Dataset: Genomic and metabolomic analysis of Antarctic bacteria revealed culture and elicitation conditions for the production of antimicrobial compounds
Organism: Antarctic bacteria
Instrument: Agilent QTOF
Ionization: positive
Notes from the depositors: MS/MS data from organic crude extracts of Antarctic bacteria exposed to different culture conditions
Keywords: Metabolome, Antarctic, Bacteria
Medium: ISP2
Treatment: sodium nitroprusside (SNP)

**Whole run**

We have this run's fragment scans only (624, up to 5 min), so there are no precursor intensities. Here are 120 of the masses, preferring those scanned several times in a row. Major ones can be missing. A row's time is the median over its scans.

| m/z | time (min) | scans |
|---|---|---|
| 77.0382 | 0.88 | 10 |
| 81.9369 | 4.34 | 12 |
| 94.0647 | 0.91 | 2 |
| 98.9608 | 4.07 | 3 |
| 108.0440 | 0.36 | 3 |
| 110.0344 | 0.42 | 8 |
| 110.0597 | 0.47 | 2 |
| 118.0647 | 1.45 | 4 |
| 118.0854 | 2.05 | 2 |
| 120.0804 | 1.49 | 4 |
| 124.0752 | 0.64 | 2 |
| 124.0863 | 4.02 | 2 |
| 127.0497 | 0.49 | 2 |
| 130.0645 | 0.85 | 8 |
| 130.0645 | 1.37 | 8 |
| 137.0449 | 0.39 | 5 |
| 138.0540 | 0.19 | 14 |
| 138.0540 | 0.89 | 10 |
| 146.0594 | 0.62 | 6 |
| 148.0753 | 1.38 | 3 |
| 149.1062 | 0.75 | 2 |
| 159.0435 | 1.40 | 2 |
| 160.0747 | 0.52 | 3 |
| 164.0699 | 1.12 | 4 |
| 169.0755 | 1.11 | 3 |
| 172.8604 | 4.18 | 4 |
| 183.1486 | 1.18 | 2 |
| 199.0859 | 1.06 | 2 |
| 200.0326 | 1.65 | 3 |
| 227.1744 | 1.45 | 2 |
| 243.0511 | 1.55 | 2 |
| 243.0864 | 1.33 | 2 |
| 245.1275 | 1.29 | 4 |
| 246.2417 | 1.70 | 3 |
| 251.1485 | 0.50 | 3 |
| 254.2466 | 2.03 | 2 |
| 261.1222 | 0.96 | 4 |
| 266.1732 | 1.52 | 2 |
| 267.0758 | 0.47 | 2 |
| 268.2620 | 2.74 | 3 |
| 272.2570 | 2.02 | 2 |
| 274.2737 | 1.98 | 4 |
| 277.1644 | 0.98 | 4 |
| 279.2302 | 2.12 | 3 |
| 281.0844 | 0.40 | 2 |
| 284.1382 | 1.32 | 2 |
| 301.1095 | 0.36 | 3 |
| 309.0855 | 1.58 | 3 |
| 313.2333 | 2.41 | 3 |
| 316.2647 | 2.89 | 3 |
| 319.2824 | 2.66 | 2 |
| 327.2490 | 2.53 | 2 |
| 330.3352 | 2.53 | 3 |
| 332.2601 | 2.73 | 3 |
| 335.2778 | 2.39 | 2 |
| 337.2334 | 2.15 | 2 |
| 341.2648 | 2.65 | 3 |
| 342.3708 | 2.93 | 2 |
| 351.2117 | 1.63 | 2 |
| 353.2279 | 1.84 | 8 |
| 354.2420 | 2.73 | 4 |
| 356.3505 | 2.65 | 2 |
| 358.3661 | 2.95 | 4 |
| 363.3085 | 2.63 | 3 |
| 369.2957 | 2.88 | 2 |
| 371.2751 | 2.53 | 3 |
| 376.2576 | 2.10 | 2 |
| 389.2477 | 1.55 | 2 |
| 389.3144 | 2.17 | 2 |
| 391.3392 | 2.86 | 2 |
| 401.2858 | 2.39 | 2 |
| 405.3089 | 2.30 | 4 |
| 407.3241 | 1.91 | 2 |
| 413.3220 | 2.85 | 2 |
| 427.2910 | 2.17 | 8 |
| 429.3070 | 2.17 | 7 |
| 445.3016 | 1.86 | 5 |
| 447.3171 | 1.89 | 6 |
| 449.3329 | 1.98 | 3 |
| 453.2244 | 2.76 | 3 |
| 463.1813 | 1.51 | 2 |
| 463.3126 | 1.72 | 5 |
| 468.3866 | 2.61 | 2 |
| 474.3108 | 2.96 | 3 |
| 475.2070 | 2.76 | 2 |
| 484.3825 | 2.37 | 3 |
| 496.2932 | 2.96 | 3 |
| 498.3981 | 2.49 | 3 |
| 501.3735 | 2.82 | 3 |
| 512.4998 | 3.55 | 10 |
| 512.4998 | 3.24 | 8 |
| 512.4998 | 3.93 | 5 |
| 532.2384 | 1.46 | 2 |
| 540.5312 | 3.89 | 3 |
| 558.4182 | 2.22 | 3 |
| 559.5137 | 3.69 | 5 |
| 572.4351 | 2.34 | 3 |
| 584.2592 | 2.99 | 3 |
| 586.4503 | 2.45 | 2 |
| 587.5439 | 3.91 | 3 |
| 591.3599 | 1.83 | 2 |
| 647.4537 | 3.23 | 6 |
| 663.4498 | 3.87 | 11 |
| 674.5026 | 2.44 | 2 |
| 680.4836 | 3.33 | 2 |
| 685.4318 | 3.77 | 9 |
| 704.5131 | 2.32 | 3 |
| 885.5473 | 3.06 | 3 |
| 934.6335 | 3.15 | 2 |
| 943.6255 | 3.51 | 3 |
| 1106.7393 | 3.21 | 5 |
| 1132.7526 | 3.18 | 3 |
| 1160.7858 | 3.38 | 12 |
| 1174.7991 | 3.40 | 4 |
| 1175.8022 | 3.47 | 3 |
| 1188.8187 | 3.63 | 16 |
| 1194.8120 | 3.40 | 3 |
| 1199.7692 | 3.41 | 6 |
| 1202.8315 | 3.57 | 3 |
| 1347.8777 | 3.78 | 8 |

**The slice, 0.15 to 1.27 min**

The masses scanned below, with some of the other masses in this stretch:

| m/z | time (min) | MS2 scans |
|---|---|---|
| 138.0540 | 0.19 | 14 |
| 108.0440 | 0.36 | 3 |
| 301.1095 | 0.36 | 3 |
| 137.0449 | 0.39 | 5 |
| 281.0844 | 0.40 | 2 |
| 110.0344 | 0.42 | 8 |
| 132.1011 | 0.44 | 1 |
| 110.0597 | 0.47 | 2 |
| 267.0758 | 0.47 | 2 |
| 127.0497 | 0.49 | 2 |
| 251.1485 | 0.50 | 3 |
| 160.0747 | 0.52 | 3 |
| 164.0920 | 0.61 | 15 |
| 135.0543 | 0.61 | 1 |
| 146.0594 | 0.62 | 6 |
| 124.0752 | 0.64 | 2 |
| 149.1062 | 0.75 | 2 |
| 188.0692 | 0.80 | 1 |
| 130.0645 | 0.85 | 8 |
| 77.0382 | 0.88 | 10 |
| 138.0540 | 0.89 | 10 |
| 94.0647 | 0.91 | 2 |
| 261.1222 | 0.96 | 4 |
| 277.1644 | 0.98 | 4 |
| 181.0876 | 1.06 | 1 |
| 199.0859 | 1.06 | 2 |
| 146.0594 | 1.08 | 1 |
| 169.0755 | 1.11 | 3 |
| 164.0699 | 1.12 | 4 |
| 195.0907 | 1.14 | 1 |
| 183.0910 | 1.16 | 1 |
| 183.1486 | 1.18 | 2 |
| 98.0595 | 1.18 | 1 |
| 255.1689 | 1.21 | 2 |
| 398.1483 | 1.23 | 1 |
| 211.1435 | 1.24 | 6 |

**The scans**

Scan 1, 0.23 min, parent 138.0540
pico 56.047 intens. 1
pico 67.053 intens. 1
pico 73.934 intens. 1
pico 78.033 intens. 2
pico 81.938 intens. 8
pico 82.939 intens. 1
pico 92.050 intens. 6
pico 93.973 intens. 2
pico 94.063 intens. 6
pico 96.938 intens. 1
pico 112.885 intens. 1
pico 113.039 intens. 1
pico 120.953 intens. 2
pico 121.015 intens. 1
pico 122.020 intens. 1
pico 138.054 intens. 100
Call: Composition C7H8NO2+; not identified further.

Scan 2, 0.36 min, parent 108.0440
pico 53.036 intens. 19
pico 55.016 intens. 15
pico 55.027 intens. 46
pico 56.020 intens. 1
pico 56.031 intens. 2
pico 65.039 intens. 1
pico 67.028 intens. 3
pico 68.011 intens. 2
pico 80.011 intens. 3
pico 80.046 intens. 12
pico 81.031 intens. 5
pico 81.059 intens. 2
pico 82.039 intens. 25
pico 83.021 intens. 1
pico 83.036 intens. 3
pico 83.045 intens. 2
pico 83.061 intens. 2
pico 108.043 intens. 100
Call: Composition C6H6NO+; not identified further. This scan alone may not settle the call.

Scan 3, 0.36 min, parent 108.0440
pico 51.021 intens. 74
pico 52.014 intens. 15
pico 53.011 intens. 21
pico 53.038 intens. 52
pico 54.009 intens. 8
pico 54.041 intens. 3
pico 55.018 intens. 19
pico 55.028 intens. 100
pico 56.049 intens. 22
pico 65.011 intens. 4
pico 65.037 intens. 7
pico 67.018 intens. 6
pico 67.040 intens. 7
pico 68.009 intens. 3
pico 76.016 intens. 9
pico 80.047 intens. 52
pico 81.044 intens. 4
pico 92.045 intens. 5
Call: Composition C6H6NO+; not identified further.

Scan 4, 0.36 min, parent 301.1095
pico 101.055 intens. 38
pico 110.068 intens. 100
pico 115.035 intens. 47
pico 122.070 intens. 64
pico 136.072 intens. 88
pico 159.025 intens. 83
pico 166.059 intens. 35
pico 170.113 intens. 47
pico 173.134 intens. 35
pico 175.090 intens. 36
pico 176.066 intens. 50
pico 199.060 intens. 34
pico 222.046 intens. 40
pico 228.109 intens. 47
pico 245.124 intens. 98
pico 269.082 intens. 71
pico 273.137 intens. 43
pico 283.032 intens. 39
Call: Precursor loses CH4O to 269.082.

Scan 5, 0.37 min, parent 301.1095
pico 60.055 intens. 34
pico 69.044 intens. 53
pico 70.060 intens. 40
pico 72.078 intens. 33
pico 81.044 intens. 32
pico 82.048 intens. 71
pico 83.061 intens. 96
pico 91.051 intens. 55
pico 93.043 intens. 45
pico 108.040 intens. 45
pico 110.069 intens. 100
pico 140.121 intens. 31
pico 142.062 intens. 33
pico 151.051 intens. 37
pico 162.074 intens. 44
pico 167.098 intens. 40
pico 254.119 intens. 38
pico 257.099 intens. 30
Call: By mass alone: 83.061 C4H7N2+, 69.044 C3H5N2+.

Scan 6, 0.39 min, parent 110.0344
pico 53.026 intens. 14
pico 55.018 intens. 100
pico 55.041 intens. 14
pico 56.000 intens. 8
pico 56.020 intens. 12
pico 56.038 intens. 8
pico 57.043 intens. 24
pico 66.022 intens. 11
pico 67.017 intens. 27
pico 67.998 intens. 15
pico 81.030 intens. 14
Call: Best ion formula, uncertain: C4H4N3O+. This scan alone may not settle the call.
Peak formulas, by exact mass:
- m/z 55.018 C3H3O+

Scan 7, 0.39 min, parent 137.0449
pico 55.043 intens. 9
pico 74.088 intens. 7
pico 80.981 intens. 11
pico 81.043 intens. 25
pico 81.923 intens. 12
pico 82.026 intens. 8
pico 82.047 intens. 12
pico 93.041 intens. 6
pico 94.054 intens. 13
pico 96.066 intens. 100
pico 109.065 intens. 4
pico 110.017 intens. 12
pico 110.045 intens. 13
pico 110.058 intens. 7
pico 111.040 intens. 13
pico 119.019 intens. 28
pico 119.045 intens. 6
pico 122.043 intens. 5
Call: Best ion formula, uncertain: C5H5N4O+. This scan alone may not settle the call.

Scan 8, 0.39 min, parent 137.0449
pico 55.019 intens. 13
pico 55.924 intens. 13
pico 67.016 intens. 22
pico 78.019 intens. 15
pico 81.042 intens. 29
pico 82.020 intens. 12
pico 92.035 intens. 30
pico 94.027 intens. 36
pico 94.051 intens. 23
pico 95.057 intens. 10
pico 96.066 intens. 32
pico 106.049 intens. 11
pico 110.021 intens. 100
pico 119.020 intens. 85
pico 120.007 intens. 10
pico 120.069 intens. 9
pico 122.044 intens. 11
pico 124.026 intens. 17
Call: Best ion formula, uncertain: C5H5N4O+.

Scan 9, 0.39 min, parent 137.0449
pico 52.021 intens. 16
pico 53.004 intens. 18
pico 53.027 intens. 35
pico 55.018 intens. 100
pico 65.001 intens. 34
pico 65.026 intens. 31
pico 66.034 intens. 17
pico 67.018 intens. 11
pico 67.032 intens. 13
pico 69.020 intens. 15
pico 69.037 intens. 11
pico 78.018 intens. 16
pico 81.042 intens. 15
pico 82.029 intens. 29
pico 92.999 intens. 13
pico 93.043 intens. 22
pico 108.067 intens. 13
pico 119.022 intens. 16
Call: Ion C5H5N4O+, likely [M+H]+ of C5H4N4O; structure open.
Peak formulas, by exact mass:
- m/z 82.029 C4H4NO+
- m/z 66.034 C4H4N+
- m/z 55.018 C3H3O+
Ranked candidates for C5H4N4O [M+H]+:
- 0.21 1-Hydroxy-7-azabenzotriazole, On1nnc2cccnc21
- 0.06 6H-oxazino[5,6-d]triazine, C1=Cc2nnncc2ON1
- 0.06 6-methylfuro[2,3-e]tetrazine, Cc1cc2nnnnc2o1
- 0.67 other

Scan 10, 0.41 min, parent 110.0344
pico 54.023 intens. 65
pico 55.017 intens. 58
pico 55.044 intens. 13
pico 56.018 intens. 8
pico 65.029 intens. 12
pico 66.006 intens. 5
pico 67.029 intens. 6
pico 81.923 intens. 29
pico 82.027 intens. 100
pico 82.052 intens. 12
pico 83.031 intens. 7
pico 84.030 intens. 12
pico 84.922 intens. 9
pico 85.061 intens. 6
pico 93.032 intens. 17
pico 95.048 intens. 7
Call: Ion C4H4N3O+, likely [M+H]+ of C4H3N3O; structure open.

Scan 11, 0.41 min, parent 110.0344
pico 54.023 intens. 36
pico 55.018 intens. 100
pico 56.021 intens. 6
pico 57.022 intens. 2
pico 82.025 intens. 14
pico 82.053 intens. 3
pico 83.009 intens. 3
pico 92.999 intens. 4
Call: Ion C4H4N3O+, likely [M+H]+ of C4H3N3O; structure open.
Peak formulas, by exact mass:
- m/z 55.018 C3H3O+

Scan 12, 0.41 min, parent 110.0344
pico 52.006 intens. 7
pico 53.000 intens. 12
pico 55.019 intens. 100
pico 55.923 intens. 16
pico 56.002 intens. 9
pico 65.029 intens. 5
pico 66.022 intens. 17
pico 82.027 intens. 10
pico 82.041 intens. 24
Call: Ion C4H4N3O+, likely [M+H]+ of C4H3N3O; structure open.
Peak formulas, by exact mass:
- m/z 55.019 C3H3O+
Ranked candidates for C4H3N3O [M+H]+:
- 0.12 2H-furo[2,3-d]triazole, c1cc2n[nH]nc2o1
- 0.88 other

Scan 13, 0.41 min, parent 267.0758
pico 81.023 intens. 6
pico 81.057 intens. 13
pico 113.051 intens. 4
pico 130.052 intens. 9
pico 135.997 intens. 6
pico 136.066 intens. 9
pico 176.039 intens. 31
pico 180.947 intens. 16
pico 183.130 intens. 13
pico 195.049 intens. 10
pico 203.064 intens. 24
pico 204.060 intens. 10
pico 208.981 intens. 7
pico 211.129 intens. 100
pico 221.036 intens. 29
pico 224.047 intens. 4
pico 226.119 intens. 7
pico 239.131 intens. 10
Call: Best ion formula, uncertain: C10H16N2NaO3S+. This scan alone may not settle the call. Some main peaks are unassigned, so the spectrum may be mixed.

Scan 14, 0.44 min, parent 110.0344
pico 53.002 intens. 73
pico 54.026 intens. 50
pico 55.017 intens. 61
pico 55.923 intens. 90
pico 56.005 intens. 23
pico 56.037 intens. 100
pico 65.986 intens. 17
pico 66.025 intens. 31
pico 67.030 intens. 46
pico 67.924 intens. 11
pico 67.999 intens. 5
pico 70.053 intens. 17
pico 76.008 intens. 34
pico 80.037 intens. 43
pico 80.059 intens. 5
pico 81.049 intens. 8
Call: Best ion formula, uncertain: C4H4N3O+. This scan alone may not settle the call.

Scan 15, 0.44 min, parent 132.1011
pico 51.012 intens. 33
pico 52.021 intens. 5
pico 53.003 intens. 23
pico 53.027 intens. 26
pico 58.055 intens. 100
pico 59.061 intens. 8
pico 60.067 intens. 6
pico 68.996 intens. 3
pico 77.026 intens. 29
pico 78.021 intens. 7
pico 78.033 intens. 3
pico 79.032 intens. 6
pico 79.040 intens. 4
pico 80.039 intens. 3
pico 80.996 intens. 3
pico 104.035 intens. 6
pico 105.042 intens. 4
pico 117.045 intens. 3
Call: Best ion formula, uncertain: C6H14NO2+. This scan alone may not settle the call. Some main peaks are unassigned, so the spectrum may be mixed.

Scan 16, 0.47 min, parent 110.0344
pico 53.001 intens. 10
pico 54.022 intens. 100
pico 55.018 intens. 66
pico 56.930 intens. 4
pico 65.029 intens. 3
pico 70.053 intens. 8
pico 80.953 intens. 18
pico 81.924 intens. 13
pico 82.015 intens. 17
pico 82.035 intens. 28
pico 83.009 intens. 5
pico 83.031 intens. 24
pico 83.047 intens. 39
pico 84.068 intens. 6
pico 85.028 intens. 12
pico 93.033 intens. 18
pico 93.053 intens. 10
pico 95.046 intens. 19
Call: Ion C4H4N3O+, likely [M+H]+ of C4H3N3O; structure open. This scan alone may not settle the call.
Peak formulas, by exact mass:
- m/z 55.018 C3H3O+
- m/z 53.001 C3HO+

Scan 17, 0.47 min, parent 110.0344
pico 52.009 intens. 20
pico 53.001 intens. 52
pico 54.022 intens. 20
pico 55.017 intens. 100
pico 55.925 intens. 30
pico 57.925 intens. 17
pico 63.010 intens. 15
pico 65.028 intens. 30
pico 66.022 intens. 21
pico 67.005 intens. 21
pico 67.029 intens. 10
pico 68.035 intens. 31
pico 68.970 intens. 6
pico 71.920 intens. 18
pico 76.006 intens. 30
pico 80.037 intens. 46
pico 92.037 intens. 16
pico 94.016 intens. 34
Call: Best ion formula, uncertain: C4H4N3O+. This scan alone may not settle the call.
Peak formulas, by exact mass:
- m/z 67.029 C3H3N2+
- m/z 53.001 C3HO+

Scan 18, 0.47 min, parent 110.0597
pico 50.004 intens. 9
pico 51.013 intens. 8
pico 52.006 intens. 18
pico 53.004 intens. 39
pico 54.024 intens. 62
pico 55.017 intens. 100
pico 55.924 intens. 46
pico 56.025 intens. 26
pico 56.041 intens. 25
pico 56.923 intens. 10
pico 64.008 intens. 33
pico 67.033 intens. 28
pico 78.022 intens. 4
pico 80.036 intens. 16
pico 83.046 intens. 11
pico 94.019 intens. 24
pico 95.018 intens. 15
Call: Best ion formula, uncertain: C6H8NO+. Some main peaks are unassigned, so the spectrum may be mixed.

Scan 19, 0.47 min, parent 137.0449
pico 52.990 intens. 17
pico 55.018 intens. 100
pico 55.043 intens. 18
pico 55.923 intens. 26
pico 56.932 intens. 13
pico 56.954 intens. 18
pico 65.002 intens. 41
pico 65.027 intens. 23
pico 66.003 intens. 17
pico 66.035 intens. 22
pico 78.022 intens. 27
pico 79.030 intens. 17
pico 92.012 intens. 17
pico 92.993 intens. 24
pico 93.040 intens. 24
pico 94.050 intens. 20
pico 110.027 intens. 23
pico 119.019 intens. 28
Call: Best ion formula, uncertain: C5H5N4O+.
Peak formulas, by exact mass:
- m/z 79.030 C4H3N2+
- m/z 66.035 C4H4N+
- m/z 55.018 C3H3O+
Ranked candidates for C5H4N4O [M+H]+:
- 0.10 1-Hydroxy-7-azabenzotriazole, On1nnc2cccnc21
- 0.03 1-(tetrazin-5-yl)prop-2-en-1-one, C=CC(=O)c1cnnnn1
- 0.87 other

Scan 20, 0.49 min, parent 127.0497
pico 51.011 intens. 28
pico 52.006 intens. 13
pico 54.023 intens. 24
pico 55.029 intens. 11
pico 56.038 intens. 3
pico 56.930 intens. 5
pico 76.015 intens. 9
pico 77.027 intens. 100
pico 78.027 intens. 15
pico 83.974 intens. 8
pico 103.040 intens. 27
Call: Best ion formula, uncertain: C5H7N2O2+.

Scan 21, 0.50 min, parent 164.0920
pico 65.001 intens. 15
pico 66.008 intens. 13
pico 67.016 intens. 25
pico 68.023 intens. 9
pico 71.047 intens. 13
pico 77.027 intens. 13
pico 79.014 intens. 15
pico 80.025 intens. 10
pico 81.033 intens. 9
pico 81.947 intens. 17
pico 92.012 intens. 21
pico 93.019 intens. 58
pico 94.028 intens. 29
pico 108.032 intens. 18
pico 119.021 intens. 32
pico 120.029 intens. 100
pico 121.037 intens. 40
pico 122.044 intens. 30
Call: [M+H]+ of C7H9N5; a weak lead is 6-dimethylaminopurine, CN(C)c1ncnc2nc[nH]c12 or something close to it. This scan alone may not settle the call.
Peak formulas, by exact mass:
- m/z 80.025 C3H2N3+
Ranked candidates for C7H9N5 [M+H]+:
- 0.44 6-dimethylaminopurine, CN(C)c1ncnc2nc[nH]c12
- 0.56 other

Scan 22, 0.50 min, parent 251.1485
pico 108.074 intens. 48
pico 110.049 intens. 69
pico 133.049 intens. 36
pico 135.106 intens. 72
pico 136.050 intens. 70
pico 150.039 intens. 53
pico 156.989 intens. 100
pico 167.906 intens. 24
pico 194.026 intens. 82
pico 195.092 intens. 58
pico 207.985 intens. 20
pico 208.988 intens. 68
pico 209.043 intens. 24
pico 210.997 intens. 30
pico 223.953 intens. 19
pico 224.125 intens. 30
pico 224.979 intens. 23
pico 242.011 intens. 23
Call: Best ion formula, uncertain: C12H19N4O2+. This scan alone may not settle the call.

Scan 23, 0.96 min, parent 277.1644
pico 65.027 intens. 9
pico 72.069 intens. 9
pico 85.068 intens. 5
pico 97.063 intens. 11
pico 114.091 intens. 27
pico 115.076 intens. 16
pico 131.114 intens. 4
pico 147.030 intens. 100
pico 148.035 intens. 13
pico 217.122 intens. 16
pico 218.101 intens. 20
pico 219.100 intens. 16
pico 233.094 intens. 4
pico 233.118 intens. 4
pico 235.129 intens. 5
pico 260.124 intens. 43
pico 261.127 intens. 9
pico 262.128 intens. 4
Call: [M+H]+ of C14H20N4O2; best candidate, uncertain: Coumaroyl agmatine, NC(N)=NCCCCNC(=O)C=Cc1ccc(O)cc1. This scan alone may not settle the call.
Peak formulas, by exact mass:
- m/z 115.076 C6H11O2+
- m/z 114.091 C6H12NO+
Ranked candidates for C14H20N4O2 [M+H]+:
- 0.52 Coumaroyl agmatine, NC(N)=NCCCCNC(=O)C=Cc1ccc(O)cc1
- 0.48 other

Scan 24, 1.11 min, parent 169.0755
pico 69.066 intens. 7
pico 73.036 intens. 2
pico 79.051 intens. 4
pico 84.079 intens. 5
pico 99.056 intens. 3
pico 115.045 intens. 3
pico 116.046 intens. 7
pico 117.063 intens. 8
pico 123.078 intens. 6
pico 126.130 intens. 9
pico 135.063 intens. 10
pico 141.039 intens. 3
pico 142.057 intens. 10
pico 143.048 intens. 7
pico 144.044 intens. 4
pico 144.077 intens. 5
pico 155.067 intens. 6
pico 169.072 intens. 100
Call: Precursor loses 3 H2O to 115.045.

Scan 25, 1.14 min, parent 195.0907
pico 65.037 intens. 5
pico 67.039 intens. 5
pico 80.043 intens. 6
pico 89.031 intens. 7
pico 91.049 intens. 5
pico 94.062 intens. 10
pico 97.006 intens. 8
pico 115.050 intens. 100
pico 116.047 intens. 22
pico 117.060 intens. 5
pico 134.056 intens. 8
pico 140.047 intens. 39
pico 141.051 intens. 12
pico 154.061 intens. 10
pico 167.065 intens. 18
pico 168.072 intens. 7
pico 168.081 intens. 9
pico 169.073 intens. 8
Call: Composition C13H11N2+; not identified further. This scan alone may not settle the call. Some main peaks are unassigned, so the spectrum may be mixed.

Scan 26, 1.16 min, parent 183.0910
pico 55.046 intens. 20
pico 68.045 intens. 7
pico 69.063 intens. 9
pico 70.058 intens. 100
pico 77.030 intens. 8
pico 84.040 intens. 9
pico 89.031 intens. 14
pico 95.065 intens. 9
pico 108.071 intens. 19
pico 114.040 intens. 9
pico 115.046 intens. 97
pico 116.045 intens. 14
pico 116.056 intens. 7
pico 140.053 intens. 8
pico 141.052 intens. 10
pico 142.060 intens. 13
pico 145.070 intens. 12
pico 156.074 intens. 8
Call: Composition C12H11N2+; not identified further. This scan alone may not settle the call. Some main peaks are unassigned, so the spectrum may be mixed.

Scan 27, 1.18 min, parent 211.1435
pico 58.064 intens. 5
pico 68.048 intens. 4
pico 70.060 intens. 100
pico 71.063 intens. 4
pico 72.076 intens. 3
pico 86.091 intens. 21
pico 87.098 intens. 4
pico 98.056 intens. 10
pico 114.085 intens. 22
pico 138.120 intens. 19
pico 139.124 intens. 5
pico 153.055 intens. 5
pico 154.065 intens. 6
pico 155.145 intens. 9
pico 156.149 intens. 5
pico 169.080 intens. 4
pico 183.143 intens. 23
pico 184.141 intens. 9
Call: Composition C11H19N2O2+; not identified further. Some main peaks are unassigned, so the spectrum may be mixed.

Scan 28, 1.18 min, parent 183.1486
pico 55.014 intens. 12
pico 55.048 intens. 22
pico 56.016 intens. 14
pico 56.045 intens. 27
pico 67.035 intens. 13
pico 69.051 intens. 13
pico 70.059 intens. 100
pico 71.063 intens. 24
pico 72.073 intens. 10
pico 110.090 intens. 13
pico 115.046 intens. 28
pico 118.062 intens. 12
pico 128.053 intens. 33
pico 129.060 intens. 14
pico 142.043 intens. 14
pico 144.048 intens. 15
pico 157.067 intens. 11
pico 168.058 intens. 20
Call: Best ion formula, uncertain: C10H19N2O+. This scan alone may not settle the call. Some main peaks are unassigned, so the spectrum may be mixed.

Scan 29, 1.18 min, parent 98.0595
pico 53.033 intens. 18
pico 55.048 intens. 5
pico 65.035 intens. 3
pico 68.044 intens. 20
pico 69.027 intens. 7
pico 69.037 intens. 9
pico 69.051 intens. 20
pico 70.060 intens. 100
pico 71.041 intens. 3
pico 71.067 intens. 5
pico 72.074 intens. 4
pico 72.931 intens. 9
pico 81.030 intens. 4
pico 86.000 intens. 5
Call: Best ion formula, uncertain: C5H8NO+. This scan alone may not settle the call. Some main peaks are unassigned, so the spectrum may be mixed.

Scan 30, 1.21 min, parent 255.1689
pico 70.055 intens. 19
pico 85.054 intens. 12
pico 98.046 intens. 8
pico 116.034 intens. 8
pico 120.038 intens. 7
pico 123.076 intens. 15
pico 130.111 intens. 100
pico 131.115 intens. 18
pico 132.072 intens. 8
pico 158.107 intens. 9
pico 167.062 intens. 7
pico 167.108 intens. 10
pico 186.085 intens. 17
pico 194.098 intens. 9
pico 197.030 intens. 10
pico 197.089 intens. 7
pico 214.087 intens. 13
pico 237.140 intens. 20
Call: Ion C13H23N2O3+, likely [M+H]+ of C13H22N2O3; structure open. This scan alone may not settle the call.
Peak formulas, by exact mass:
- m/z 167.108 C10H15O2+
- m/z 123.076 C3H11N2O3+
- m/z 116.034 C4H6NO3+

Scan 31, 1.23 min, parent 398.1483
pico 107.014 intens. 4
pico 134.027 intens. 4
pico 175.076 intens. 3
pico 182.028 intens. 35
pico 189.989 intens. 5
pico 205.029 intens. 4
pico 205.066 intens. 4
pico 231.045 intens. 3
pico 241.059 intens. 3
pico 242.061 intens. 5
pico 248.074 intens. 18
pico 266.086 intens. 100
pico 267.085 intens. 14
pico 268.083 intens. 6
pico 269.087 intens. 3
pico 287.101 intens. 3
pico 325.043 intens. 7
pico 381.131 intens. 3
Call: [M+H]+ of C16H23N5O5S; best candidate, uncertain: 2-Methylthioribosyl-trans-zeatin, CSc1nc(NCC=C(C)CO)c2ncn(C3OC(CO)C(O)C3O)c2n1. This scan alone may not settle the call.
Peak formulas, by exact mass:
- m/z 267.085 C14H11N4O2+
- m/z 266.086 C10H12N5O4+
- m/z 248.074 C13H14NO2S+
- m/z 242.061 C14H12NOS+
- m/z 182.028 C8H8NO2S+
- m/z 134.027 C4H8NO2S+
Ranked candidates for C16H23N5O5S [M+H]+:
- 0.65 2-Methylthioribosyl-trans-zeatin, CSc1nc(NCC=C(C)CO)c2ncn(C3OC(CO)C(O)C3O)c2n1
- 0.35 other

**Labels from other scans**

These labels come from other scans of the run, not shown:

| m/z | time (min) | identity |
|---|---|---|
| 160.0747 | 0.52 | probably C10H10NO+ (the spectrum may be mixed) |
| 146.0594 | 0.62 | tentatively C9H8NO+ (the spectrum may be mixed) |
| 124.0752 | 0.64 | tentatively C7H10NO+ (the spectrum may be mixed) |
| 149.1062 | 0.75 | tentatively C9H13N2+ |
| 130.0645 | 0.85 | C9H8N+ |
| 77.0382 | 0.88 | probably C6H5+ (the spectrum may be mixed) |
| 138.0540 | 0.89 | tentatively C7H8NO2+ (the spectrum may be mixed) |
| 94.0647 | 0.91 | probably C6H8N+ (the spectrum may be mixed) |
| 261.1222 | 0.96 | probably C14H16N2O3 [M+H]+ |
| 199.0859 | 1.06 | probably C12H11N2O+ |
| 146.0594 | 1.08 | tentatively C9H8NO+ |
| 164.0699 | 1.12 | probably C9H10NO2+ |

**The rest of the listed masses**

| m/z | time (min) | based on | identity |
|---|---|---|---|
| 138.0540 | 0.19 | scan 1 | probably C7H8NO2+ |
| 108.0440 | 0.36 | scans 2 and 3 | probably C6H6NO+ |
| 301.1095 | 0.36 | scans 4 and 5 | unlabelled |
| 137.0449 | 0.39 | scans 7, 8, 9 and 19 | probably C5H4N4O [M+H]+ |
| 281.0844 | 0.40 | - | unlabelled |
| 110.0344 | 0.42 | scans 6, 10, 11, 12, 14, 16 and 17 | probably C4H3N3O [M+H]+ |
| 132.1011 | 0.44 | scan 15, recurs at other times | tentatively C6H14NO2+ (the spectrum may be mixed) (perhaps background, or a peak's tail) |
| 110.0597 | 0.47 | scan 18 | tentatively C6H8NO+ (the spectrum may be mixed) |
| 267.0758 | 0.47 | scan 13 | tentatively C10H16N2NaO3S+ (the spectrum may be mixed) |
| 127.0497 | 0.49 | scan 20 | tentatively C5H7N2O2+ |
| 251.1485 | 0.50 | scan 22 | tentatively C12H19N4O2+ |
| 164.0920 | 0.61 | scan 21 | tentatively 6-dimethylaminopurine or an isomer, C7H9N5 [M+H]+ |
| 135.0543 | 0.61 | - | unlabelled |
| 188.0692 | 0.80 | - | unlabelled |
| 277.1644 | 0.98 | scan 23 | tentatively Coumaroyl agmatine, C14H20N4O2 [M+H]+ |
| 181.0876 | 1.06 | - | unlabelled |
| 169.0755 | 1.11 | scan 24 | unlabelled |
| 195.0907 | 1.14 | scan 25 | probably C13H11N2+ (the spectrum may be mixed) |
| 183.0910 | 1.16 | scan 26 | probably C12H11N2+ (the spectrum may be mixed) |
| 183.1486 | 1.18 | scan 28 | tentatively C10H19N2O+ (the spectrum may be mixed) |
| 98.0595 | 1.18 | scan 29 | tentatively C5H8NO+ (the spectrum may be mixed) |
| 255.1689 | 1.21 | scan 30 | probably C13H22N2O3 [M+H]+ |
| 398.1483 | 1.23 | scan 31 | tentatively 2-Methylthioribosyl-trans-zeatin, C16H23N5O5S [M+H]+ |
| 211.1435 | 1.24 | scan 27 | probably C11H19N2O2+ (the spectrum may be mixed) |